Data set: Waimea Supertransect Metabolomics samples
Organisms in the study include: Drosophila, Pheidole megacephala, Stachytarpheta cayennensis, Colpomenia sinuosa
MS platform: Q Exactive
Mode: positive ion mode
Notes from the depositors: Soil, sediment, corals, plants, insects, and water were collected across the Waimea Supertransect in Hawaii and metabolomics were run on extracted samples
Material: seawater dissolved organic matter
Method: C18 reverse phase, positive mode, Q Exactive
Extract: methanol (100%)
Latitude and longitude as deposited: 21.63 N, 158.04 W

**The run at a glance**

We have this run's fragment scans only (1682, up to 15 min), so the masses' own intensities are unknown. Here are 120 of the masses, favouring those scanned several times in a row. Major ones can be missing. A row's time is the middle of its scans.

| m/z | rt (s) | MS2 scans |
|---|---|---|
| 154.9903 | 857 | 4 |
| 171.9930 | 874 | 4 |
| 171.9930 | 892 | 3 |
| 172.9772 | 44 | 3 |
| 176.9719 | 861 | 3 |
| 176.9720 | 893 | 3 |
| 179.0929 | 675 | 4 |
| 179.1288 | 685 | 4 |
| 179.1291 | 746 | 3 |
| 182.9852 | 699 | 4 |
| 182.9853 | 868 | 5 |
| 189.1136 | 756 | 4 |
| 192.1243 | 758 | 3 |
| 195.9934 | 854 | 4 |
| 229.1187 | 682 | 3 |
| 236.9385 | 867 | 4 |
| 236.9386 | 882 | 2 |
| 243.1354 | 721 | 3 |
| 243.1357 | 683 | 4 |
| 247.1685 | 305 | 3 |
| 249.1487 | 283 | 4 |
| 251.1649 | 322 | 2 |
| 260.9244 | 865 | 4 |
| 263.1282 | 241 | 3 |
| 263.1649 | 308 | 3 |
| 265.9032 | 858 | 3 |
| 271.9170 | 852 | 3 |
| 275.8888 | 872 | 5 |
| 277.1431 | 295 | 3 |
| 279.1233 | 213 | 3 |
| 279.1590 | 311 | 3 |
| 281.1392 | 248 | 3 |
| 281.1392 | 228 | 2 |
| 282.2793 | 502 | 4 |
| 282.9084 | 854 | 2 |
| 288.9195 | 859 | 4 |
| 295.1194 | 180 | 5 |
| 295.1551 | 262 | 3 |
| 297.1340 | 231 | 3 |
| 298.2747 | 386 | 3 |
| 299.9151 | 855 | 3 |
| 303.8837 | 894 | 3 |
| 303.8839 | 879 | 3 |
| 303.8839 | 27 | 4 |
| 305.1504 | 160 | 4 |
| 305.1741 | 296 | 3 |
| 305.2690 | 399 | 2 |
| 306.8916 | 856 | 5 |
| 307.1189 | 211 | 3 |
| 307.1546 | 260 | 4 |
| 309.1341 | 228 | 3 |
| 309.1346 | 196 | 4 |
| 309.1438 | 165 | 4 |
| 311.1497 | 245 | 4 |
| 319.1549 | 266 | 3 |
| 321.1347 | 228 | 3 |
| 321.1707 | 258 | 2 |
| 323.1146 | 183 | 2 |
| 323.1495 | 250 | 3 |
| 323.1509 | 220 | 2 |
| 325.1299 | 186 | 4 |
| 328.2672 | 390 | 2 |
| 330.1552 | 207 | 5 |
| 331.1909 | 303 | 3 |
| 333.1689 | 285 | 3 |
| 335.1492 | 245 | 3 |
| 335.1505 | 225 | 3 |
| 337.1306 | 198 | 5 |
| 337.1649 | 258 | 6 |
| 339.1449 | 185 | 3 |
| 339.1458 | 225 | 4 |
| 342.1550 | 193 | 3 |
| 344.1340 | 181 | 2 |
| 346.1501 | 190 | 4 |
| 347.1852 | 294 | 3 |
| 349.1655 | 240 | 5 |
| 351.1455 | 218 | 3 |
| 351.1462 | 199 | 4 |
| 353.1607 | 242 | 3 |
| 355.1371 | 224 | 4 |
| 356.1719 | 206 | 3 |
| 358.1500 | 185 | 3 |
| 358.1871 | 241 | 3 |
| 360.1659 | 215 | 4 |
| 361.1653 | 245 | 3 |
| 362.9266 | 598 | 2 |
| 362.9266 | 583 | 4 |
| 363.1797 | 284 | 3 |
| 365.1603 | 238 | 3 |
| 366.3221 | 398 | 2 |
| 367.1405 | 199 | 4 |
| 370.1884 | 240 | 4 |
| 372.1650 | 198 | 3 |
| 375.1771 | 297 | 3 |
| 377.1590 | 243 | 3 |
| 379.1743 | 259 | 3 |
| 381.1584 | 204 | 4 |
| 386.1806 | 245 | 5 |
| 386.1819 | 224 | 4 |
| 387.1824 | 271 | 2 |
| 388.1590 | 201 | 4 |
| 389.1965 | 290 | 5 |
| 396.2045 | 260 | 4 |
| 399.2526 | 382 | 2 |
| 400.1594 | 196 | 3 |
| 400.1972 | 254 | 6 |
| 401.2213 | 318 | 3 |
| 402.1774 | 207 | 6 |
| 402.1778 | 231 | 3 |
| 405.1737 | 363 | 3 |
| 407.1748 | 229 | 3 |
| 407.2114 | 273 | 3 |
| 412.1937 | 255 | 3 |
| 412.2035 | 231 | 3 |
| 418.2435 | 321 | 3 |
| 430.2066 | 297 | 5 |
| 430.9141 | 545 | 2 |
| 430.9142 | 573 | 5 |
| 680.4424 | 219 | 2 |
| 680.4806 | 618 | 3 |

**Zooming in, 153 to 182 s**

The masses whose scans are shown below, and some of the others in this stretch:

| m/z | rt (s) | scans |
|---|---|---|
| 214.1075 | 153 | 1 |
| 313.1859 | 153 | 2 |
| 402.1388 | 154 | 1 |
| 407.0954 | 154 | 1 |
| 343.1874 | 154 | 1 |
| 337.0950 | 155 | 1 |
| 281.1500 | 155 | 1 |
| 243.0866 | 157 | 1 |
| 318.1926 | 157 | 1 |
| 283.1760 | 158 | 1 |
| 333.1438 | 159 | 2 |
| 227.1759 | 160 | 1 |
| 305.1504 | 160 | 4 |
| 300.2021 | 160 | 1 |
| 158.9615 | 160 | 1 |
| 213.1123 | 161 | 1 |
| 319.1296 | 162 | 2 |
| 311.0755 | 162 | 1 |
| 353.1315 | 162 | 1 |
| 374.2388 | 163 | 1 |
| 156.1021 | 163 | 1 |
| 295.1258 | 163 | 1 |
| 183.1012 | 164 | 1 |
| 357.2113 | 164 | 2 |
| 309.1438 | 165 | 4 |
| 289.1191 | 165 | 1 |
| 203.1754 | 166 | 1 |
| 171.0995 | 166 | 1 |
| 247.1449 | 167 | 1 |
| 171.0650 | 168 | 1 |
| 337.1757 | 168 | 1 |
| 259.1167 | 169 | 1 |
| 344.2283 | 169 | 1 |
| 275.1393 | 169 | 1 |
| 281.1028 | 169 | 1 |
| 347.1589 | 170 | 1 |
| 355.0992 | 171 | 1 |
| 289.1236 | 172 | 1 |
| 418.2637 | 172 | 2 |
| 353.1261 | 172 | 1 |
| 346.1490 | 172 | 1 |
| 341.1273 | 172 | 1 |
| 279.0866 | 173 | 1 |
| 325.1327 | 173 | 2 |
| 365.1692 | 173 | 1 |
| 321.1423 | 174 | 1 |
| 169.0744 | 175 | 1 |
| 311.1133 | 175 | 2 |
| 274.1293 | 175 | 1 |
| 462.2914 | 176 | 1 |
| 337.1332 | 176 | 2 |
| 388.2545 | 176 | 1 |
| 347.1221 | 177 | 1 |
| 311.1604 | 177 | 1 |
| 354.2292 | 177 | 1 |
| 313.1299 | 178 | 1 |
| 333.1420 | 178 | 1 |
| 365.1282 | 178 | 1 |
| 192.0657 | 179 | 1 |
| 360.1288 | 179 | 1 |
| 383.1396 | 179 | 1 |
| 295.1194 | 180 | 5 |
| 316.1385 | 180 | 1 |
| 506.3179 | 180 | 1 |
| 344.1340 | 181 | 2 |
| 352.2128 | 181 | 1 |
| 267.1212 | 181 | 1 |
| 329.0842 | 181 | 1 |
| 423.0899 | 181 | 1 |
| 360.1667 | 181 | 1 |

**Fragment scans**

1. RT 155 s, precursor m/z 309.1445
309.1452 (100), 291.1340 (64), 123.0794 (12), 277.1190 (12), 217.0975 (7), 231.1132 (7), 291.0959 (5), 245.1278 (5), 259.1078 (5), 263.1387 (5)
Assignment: C15H21N2O5+; most likely C15H20N2O5 as [M+H]+. No structure assigned.
Peak assignments: 309.1452 = precursor; 291.1340 = C15H19N2O4+; 277.1190 = C14H17N2O4+; 263.1387 = C14H19N2O3+; 259.1078 = C14H15N2O3+; 231.1132 = C13H15N2O2+; 217.0975 = C12H13N2O2+

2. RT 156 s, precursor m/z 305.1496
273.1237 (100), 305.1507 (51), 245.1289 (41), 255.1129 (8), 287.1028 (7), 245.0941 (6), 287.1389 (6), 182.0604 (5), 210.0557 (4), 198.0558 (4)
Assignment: C16H21N2O4+; most likely C16H20N2O4 as [M+H]+. No structure assigned.
Structure candidates for C16H20N2O4 [M+H]+, most likely first: Tomaymycin, CC=C1CC2C(OC)Nc3cc(O)c(OC)cc3C(=O)N2C1: 0.39; something else: 0.61
Peak assignments: 305.1507 = precursor; 287.1389 = C16H19N2O3+; 273.1237 = C15H17N2O3+; 255.1129 = C15H15N2O2+; 245.1289 = C14H17N2O2+; 245.0941 = C13H13N2O3+; 210.0557 = C13H8NO2+

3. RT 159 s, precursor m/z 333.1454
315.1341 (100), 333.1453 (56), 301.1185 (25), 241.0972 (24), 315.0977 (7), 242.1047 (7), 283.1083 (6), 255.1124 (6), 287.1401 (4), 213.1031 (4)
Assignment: C17H21N2O5+; most likely C17H20N2O5 as [M+H]+. No structure assigned.
Peak assignments: 333.1453 = precursor; 315.1341 = C17H19N2O4+; 301.1185 = C16H17N2O4+; 283.1083 = C16H15N2O3+; 255.1124 = C15H15N2O2+; 242.1047 = C11H16NO5+; 241.0972 = C14H13N2O2+

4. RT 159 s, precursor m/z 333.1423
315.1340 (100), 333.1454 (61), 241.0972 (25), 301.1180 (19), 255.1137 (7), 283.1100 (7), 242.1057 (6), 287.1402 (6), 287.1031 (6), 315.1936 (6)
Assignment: C17H21N2O5+; most likely C17H20N2O5 as [M+H]+. No structure assigned.
Peak assignments: 333.1454 = precursor; 315.1340 = C17H19N2O4+; 301.1180 = C16H17N2O4+; 287.1402 = C16H19N2O3+; 287.1031 = C15H15N2O4+; 283.1100 = C16H15N2O3+; 255.1137 = C15H15N2O2+; 241.0972 = C14H13N2O2+

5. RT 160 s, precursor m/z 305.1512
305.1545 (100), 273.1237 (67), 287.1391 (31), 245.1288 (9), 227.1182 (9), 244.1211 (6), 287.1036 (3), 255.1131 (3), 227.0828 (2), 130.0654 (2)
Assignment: Formula candidates: C16H21N2O4+, score 0.74. If right, neutral C16H20N2O4, [M+H]+. Assuming C16H21N2O4+: fragments: 287.1391 C16H19N2O3+, 273.1237 C15H17N2O3+, 255.1131 C15H15N2O2+, 245.1288 C14H17N2O2+, 227.1182 C14H15N2O+. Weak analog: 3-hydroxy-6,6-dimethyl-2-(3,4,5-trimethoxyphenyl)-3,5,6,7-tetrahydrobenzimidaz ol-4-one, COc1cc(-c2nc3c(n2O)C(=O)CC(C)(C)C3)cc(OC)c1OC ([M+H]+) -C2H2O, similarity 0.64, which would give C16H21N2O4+.

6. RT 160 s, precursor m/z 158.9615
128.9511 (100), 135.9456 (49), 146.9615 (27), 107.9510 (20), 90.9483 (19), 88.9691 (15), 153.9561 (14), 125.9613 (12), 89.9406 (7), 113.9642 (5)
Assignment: Likely salt cluster ion.

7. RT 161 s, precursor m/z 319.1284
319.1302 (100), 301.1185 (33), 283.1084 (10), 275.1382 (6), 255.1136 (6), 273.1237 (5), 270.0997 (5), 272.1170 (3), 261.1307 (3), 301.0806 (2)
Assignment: Ion C16H19N2O5+; neutral C16H18N2O5, RDBE 9; structure open.
Peak assignments: 319.1302 = precursor; 301.1185 = C16H17N2O4+; 283.1084 = C16H15N2O3+; 273.1237 = C15H17N2O3+; 272.1170 = C15H16N2O3+•; 270.0997 = C15H14N2O3+•; 255.1136 = C15H15N2O2+

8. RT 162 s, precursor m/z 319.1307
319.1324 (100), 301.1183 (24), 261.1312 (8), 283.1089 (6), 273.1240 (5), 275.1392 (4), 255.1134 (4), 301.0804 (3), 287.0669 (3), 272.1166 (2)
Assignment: Unknown.

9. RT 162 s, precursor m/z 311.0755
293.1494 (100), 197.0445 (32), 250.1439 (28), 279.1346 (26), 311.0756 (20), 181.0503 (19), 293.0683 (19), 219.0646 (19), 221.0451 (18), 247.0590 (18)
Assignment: Ion formula probably C14H15O8+.

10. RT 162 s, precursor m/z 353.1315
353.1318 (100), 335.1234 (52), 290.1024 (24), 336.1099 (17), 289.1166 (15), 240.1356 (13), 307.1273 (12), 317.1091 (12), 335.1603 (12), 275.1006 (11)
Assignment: Losses from the precursor: H2O to 335.1234, CH2O2 to 307.1273, CH2O2 + H2O to 289.1166.

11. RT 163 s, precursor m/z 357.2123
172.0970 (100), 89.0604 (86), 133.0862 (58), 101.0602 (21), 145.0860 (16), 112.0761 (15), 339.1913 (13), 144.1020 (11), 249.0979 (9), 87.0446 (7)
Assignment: C15H33O9+; most likely C15H32O9 as [M+H]+. No structure assigned.
Structure candidates for C15H32O9 [M+H]+, most likely first: 1,3-bis[2-[2-(2-hydroxyethoxy)ethoxy]ethoxy]propan-2-ol, OCCOCCOCCOCC(O)COCCOCCOCCO: 0.18; OCCOCCOCC(COCCOCCO)OCCOCCO: 0.03; something else: 0.79
Peak assignments: 145.0860 = C7H13O3+; 133.0862 = C6H13O3+; 101.0602 = C5H9O2+; 89.0604 = C4H9O2+; 87.0446 = C4H7O2+

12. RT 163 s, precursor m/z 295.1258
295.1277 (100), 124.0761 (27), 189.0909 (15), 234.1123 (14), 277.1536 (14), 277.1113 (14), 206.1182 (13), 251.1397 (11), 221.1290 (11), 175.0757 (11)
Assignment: No annotation.

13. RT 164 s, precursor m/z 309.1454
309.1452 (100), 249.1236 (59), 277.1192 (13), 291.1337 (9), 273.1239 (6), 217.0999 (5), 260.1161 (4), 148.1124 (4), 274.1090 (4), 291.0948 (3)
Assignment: Composition C15H21N2O5+; not identified further.
Peak assignments: 309.1452 = precursor; 291.1337 = C15H19N2O4+; 277.1192 = C14H17N2O4+; 274.1090 = C15H16NO4+; 273.1239 = C15H17N2O3+; 249.1236 = C13H17N2O3+; 148.1124 = C10H14N+

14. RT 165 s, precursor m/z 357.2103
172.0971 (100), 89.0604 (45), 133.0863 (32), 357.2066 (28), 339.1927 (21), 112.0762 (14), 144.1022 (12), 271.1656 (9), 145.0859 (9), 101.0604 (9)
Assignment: C15H33O9+; most likely C15H32O9 as [M+H]+. No structure assigned. Much of the strong signal is not assigned to this ion.

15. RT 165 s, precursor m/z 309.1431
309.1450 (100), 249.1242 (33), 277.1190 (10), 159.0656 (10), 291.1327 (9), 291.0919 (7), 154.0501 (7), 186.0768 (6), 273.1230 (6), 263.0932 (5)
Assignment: Ion formula probably C15H21N2O5+. A better scan would help confirm this.
Peak assignments: 309.1450 = precursor; 277.1190 = C14H17N2O4+; 273.1230 = C15H17N2O3+; 263.0932 = C14H15O5+; 249.1242 = C13H17N2O3+; 186.0768 = C8H12NO4+; 159.0656 = C7H11O4+; 154.0501 = C7H8NO3+

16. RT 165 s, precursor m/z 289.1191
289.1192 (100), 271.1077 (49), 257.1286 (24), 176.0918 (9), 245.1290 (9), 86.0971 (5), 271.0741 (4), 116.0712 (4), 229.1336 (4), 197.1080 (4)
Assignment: Ion formula probably C15H17N2O4+. A better scan would help confirm this.
Peak assignments: 289.1192 = precursor; 271.1077 = C15H15N2O3+; 245.1290 = C14H17N2O2+; 197.1080 = C13H13N2+; 116.0712 = C5H10NO2+; 86.0971 = C5H12N+

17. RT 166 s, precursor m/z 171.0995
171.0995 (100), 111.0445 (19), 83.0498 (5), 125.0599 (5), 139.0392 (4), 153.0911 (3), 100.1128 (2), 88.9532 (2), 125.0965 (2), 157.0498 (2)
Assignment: Unassigned.

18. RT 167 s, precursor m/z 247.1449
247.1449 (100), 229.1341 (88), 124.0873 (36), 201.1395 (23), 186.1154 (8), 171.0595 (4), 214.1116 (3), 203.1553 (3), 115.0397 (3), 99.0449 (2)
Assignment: Ion formula probably C14H19N2O2+. A better scan would help confirm this.
Peak assignments: 247.1449 = precursor; 229.1341 = C14H17N2O+; 201.1395 = C13H17N2+

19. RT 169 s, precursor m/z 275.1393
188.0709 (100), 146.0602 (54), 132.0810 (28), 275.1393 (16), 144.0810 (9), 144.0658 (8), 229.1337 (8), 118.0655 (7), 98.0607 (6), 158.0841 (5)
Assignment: Tentatively 3-(1H-indol-3-yl)-2-(2-methylpropanamido)propanoic acid, CC(C)C(=O)NC(Cc1c[nH]c2ccccc12)C(=O)O or a related isomer (C15H18N2O3, [M+H]+). Likely class: Indoles and derivatives.
Peak assignments: 275.1393 = precursor; 229.1337 = C14H17N2O+; 188.0709 = C11H10NO2+; 146.0602 = C9H8NO+; 144.0810 = C10H10N+; 144.0658 = C6H10NO3+; 132.0810 = C9H10N+; 118.0655 = C8H8N+; 98.0607 = C5H8NO+

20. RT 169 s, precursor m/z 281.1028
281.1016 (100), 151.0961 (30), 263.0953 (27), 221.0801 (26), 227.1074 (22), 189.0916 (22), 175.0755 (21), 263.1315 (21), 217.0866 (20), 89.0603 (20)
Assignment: Ion formula probably C14H17O6+.
Peak assignments: 281.1016 = precursor; 217.0866 = C13H13O3+; 189.0916 = C12H13O2+; 175.0755 = C11H11O2+; 89.0603 = C4H9O2+

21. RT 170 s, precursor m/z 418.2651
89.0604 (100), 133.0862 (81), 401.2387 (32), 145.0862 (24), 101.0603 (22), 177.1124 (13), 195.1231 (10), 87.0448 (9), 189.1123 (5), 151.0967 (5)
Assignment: C17H40NO10+; most likely C17H36O10 as [M+NH4]+. No structure assigned. Likely class: Glycerolipids.
Structure candidates for C17H36O10 [M+NH4]+, most likely first: OCCOCCOCCOCCOCCOCC(O)COCCOCCO (in silico): 0.08; OCCOCCOCCOCCOCC(O)COCCOCCOCCO (in silico): 0.07; something else: 0.85
Peak assignments: 401.2387 = C17H37O10+; 195.1231 = C8H19O5+; 189.1123 = C9H17O4+; 177.1124 = C8H17O4+; 151.0967 = C6H15O4+; 145.0862 = C7H13O3+; 133.0862 = C6H13O3+; 101.0603 = C5H9O2+; 89.0604 = C4H9O2+; 87.0448 = C4H7O2+

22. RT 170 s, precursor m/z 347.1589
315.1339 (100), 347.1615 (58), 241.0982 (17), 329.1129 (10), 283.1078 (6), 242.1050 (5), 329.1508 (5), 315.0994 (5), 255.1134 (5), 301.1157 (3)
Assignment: C18H23N2O5+; most likely C18H22N2O5 as [M+H]+. No structure assigned.
Peak assignments: 347.1615 = precursor; 329.1508 = C18H21N2O4+; 315.1339 = C17H19N2O4+; 283.1078 = C16H15N2O3+; 255.1134 = C15H15N2O2+; 241.0982 = C14H13N2O2+

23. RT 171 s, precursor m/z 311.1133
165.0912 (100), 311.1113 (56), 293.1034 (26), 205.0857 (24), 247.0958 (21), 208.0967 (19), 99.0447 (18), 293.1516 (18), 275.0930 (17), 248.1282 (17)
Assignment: Losses from the precursor: H2O to 293.1034, 2 H2O to 275.0930. Formula candidates: C15H19O7+, score 0.88; C16H15N4O3+, score 0.11. If right, neutral C15H18O7, [M+H]+. Assuming C15H19O7+: fragment formulas: 293.1034 C15H17O6+, 275.0930 C15H15O5+, 205.0857 C12H13O3+, 165.0912 C10H13O2+, 99.0447 C5H7O2+. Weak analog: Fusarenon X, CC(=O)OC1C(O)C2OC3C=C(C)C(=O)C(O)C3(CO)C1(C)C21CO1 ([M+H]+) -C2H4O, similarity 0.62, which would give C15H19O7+.

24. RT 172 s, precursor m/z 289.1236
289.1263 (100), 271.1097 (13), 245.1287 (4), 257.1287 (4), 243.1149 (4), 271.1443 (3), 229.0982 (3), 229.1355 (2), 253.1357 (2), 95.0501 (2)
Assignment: Low-mass fragments fit 95.0501 C6H7O+.

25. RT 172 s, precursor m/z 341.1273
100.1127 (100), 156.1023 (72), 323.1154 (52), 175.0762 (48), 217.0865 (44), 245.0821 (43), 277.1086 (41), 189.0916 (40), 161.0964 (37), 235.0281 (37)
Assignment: Low-mass fragments fit 100.1127 C6H14N+.

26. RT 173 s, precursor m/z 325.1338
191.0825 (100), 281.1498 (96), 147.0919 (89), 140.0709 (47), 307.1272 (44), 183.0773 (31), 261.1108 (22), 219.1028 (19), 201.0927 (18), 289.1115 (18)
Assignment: Low-mass fragments fit 147.0919 C9H11N2+.

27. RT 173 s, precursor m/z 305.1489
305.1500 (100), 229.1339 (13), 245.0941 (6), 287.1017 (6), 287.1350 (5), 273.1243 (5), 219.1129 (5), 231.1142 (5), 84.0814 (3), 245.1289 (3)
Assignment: C16H21N2O4+; most likely C16H20N2O4 as [M+H]+. No structure assigned.
Peak assignments: 305.1500 = precursor; 273.1243 = C15H17N2O3+; 245.1289 = C14H17N2O2+; 245.0941 = C13H13N2O3+; 231.1142 = C13H15N2O2+; 229.1339 = C14H17N2O+; 219.1129 = C12H15N2O2+; 84.0814 = C5H10N+

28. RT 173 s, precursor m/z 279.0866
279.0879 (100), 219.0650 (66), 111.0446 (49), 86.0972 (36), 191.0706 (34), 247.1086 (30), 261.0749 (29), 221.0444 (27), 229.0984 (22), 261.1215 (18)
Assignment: Low-mass fragments fit 86.0972 C5H12N+. Commonly read as 86.0972 (leucine or isoleucine immonium), though other structures fit.

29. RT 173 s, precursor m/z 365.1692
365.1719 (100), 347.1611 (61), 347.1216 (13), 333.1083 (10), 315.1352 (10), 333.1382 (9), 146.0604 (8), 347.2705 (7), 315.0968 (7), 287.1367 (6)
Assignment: Ion formula probably C18H25N2O6+. A better scan would help confirm this.
Peak assignments: 365.1719 = precursor; 347.1611 = C18H23N2O5+; 315.1352 = C17H19N2O4+; 146.0604 = C9H8NO+

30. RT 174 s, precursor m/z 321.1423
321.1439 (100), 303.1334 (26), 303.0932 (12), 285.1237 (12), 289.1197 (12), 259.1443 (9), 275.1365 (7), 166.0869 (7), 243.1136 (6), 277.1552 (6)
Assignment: Losses from the precursor: H2O to 303.1334, CH2O2 to 275.1365.

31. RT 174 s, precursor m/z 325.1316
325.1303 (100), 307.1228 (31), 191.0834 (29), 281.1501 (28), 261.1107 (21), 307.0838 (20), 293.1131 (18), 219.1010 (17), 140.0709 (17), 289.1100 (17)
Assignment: Losses from the precursor: H2O to 307.1228. Formula candidates: C15H22N2O4P+, score 0.68. If right, neutral C15H21N2O4P, [M+H]+.

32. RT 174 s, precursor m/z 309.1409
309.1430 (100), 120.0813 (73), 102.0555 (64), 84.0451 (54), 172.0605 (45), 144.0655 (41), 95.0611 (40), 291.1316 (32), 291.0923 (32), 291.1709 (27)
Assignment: Ion formula probably C13H22N2NaO5+. A better scan would help confirm this.
Peak assignments: 309.1430 = precursor; 291.1316 = C13H20N2NaO4+; 172.0605 = C7H10NO4+; 144.0655 = C6H10NO3+; 120.0813 = C8H10N+; 102.0555 = C4H8NO2+; 95.0611 = C5H7N2+; 84.0451 = C4H6NO+

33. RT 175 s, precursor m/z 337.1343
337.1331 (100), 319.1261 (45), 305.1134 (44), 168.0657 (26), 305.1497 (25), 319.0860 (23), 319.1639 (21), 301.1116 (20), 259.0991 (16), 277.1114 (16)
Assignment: Losses from the precursor: H2O to 319.1261.

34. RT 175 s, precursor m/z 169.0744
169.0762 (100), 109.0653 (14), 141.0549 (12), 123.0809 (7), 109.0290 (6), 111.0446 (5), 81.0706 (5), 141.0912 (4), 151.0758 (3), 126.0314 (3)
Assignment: Unassigned.

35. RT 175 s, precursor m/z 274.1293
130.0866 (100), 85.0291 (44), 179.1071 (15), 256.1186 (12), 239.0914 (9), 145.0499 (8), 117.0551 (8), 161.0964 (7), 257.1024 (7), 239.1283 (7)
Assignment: Ion formula probably C12H20NO6+.
Peak assignments: 257.1024 = C12H17O6+; 256.1186 = C12H18NO5+; 239.0914 = C12H15O5+; 179.1071 = C11H15O2+; 161.0964 = C11H13O+; 145.0499 = C6H9O4+; 130.0866 = C6H12NO2+; 117.0551 = C5H9O3+; 85.0291 = C4H5O2+

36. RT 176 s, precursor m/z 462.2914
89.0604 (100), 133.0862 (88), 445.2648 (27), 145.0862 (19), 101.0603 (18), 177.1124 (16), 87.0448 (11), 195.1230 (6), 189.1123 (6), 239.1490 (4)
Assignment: C19H44NO11+; most likely C19H40O11 as [M+NH4]+. No structure assigned.
Structure candidates for C19H40O11 [M+NH4]+, most likely first: OCCOCCOCCOCCOCCOCCOCCOCCOCC(O)CO (in silico): 0.08; OCCOCCOCCOCCOCCOCCOCCOCCOCCOCO: 0.03; something else: 0.89
Peak assignments: 445.2648 = C19H41O11+; 239.1490 = C10H23O6+; 195.1230 = C8H19O5+; 189.1123 = C9H17O4+; 177.1124 = C8H17O4+; 145.0862 = C7H13O3+; 133.0862 = C6H13O3+; 101.0603 = C5H9O2+; 89.0604 = C4H9O2+; 87.0448 = C4H7O2+

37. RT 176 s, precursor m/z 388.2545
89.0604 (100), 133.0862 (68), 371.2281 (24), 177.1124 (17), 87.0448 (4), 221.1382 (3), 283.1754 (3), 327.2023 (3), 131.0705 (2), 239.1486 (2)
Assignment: C16H34O9, seen as [M+NH4]+; assigned to Octaethylene glycol, OCCOCCOCCOCCOCCOCCOCCOCCO. Likely class: Organooxygen compounds.
Structure candidates for C16H34O9 [M+NH4]+, most likely first: Octaethylene glycol, OCCOCCOCCOCCOCCOCCOCCOCCO: 0.91; something else: 0.09
Peak assignments: 371.2281 = C16H35O9+; 177.1124 = C8H17O4+; 133.0862 = C6H13O3+; 89.0604 = C4H9O2+

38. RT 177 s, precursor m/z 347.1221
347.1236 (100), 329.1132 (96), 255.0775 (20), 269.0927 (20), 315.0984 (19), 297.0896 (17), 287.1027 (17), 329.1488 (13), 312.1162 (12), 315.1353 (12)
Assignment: Ion formula probably C17H19N2O6+.
Peak assignments: 347.1236 = precursor; 329.1132 = C17H17N2O5+; 315.0984 = C16H15N2O5+; 297.0896 = C16H13N2O4+; 287.1027 = C15H15N2O4+; 269.0927 = C15H13N2O3+; 255.0775 = C14H11N2O3+

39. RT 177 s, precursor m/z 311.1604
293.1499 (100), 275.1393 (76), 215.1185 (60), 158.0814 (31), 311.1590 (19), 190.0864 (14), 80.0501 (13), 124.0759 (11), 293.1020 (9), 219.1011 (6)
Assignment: C15H23N2O5+; most likely C15H22N2O5 as [M+H]+. No structure assigned.
Peak assignments: 311.1590 = precursor; 293.1499 = C15H21N2O4+; 275.1393 = C15H19N2O3+; 215.1185 = C13H15N2O+; 190.0864 = C11H12NO2+; 158.0814 = C7H12NO3+; 124.0759 = C7H10NO+; 80.0501 = C5H6N+

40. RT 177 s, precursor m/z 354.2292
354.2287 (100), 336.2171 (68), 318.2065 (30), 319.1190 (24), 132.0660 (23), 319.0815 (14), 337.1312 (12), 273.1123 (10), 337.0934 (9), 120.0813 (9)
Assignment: C19H32NO5+; most likely C19H31NO5 as [M+H]+. No structure assigned. A better scan would help confirm this.
Peak assignments: 354.2287 = precursor; 336.2171 = C19H30NO4+; 318.2065 = C19H28NO3+; 132.0660 = C5H10NO3+; 120.0813 = C8H10N+

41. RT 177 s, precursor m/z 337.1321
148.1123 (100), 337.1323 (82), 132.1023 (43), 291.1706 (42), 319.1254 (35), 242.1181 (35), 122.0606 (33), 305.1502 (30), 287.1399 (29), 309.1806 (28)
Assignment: Low-mass fragments fit 148.1123 C10H14N+.

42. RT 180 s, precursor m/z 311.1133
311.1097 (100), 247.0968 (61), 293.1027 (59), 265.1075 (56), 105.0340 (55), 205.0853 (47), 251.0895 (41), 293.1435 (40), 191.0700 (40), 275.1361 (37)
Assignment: Composition C15H19O7+; not identified further.
Peak assignments: 293.1027 = C15H17O6+; 265.1075 = C14H17O5+; 247.0968 = C14H15O4+; 191.0700 = C11H11O3+; 105.0340 = C7H5O+

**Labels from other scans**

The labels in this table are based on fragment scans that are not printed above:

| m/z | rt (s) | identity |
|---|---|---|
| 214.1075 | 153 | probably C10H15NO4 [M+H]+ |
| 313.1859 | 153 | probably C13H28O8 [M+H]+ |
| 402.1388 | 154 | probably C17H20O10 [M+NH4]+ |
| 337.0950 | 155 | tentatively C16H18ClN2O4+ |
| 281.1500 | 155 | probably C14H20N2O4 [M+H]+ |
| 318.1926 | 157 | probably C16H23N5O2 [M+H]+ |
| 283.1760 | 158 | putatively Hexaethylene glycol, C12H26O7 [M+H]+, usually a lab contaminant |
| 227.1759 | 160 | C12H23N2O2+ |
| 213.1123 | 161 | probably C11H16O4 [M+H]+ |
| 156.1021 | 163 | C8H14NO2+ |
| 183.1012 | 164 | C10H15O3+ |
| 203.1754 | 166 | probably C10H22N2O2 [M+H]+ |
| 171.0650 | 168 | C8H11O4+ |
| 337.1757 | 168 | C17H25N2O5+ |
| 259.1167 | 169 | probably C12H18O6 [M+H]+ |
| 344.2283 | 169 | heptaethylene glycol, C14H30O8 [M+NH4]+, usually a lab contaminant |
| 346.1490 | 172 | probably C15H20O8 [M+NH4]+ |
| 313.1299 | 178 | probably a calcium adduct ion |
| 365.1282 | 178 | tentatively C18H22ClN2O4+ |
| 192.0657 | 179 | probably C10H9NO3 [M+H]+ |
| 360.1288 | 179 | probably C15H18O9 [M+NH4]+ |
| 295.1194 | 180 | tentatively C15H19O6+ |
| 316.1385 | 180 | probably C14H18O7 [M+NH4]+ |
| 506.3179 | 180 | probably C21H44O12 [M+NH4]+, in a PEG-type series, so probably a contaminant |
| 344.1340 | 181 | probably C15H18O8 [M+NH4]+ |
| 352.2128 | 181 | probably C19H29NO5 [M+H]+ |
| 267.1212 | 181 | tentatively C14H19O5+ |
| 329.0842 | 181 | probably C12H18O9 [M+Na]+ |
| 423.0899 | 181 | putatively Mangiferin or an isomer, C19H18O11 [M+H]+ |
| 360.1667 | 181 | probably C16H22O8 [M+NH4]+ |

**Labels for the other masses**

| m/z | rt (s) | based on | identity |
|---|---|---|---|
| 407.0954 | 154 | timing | probably [M+Na]+ of the molecule that gives 402.1388 (C17H20O10) |
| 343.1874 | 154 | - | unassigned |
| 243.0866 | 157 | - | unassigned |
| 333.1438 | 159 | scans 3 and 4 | probably C17H20N2O5 [M+H]+ |
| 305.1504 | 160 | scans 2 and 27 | probably C16H20N2O4 [M+H]+ |
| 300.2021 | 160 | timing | probably [M+NH4]+ of the molecule that gives 283.1760 (putatively Hexaethylene glycol), usually a lab contaminant |
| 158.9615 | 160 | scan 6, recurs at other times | probably a salt cluster ion (perhaps background, or a peak's tail) |
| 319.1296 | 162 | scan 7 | C16H19N2O5+ |
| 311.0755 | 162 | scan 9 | tentatively C14H15O8+ |
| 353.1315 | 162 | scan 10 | unassigned |
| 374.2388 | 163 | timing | probably [M+NH4]+ of the molecule that gives 357.2113 (C15H32O9) |
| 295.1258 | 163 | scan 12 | unassigned |
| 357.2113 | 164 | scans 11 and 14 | probably C15H32O9 [M+H]+ |
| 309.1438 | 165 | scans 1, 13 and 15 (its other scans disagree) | probably C15H20N2O5 [M+H]+ |
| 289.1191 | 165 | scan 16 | tentatively C15H17N2O4+ |
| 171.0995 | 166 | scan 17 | unassigned |
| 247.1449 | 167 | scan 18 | tentatively C14H19N2O2+ |
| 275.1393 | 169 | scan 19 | tentatively 3-(1H-indol-3-yl)-2-(2-methylpropanamido)propanoic acid or an isomer, C15H18N2O3 [M+H]+ |
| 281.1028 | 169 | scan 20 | tentatively C14H17O6+ |
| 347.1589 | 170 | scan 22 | probably C18H22N2O5 [M+H]+ |
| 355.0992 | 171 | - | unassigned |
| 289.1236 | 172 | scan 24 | unassigned |
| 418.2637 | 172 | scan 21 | probably C17H36O10 [M+NH4]+, in a PEG-type series, so probably a contaminant |
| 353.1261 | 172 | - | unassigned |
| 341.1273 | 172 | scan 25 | unassigned |
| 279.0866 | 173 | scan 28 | unassigned |
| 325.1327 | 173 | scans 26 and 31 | unassigned |
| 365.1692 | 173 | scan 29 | tentatively C18H25N2O6+ |
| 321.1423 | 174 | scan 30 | unassigned |
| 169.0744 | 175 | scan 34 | unassigned |
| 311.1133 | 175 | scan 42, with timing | probably [M+H-H2O]+ of the molecule that gives 346.1490 (C15H20O8) |
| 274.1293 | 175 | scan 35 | tentatively C12H20NO6+ |
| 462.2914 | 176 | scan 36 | probably C19H40O11 [M+NH4]+, in a PEG-type series, so probably a contaminant |
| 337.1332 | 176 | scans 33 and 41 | unassigned |
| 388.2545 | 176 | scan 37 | Octaethylene glycol, C16H34O9 [M+NH4]+, usually a lab contaminant |
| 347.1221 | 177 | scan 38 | tentatively C17H19N2O6+ |
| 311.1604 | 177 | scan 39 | probably C15H22N2O5 [M+H]+ |
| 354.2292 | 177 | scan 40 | probably C19H31NO5 [M+H]+ |
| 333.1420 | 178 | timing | probably [M+Na]+ of the molecule that gives 311.1604 (C15H22N2O5) |
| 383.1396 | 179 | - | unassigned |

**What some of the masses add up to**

- At 154 s, 2 masses probably come from one molecule, C17H20O10: 402.1388 [M+NH4]+ and 407.0954 [M+Na]+.
- At 158 s, 2 masses probably come from one molecule, putatively Hexaethylene glycol (C12H26O7), usually a lab contaminant: 283.1760 [M+H]+ and 300.2021 [M+NH4]+.
- At 164 s, 2 masses probably come from one molecule, C15H32O9: 357.2113 [M+H]+ and 374.2388 [M+NH4]+.
- At 172 s, 2 masses probably come from one molecule, C15H20O8: 346.1490 [M+NH4]+ and 311.1133 [M+H-H2O]+.
- At 177 s, 2 masses probably come from one molecule, C15H22N2O5: 311.1604 [M+H]+ and 333.1420 [M+Na]+.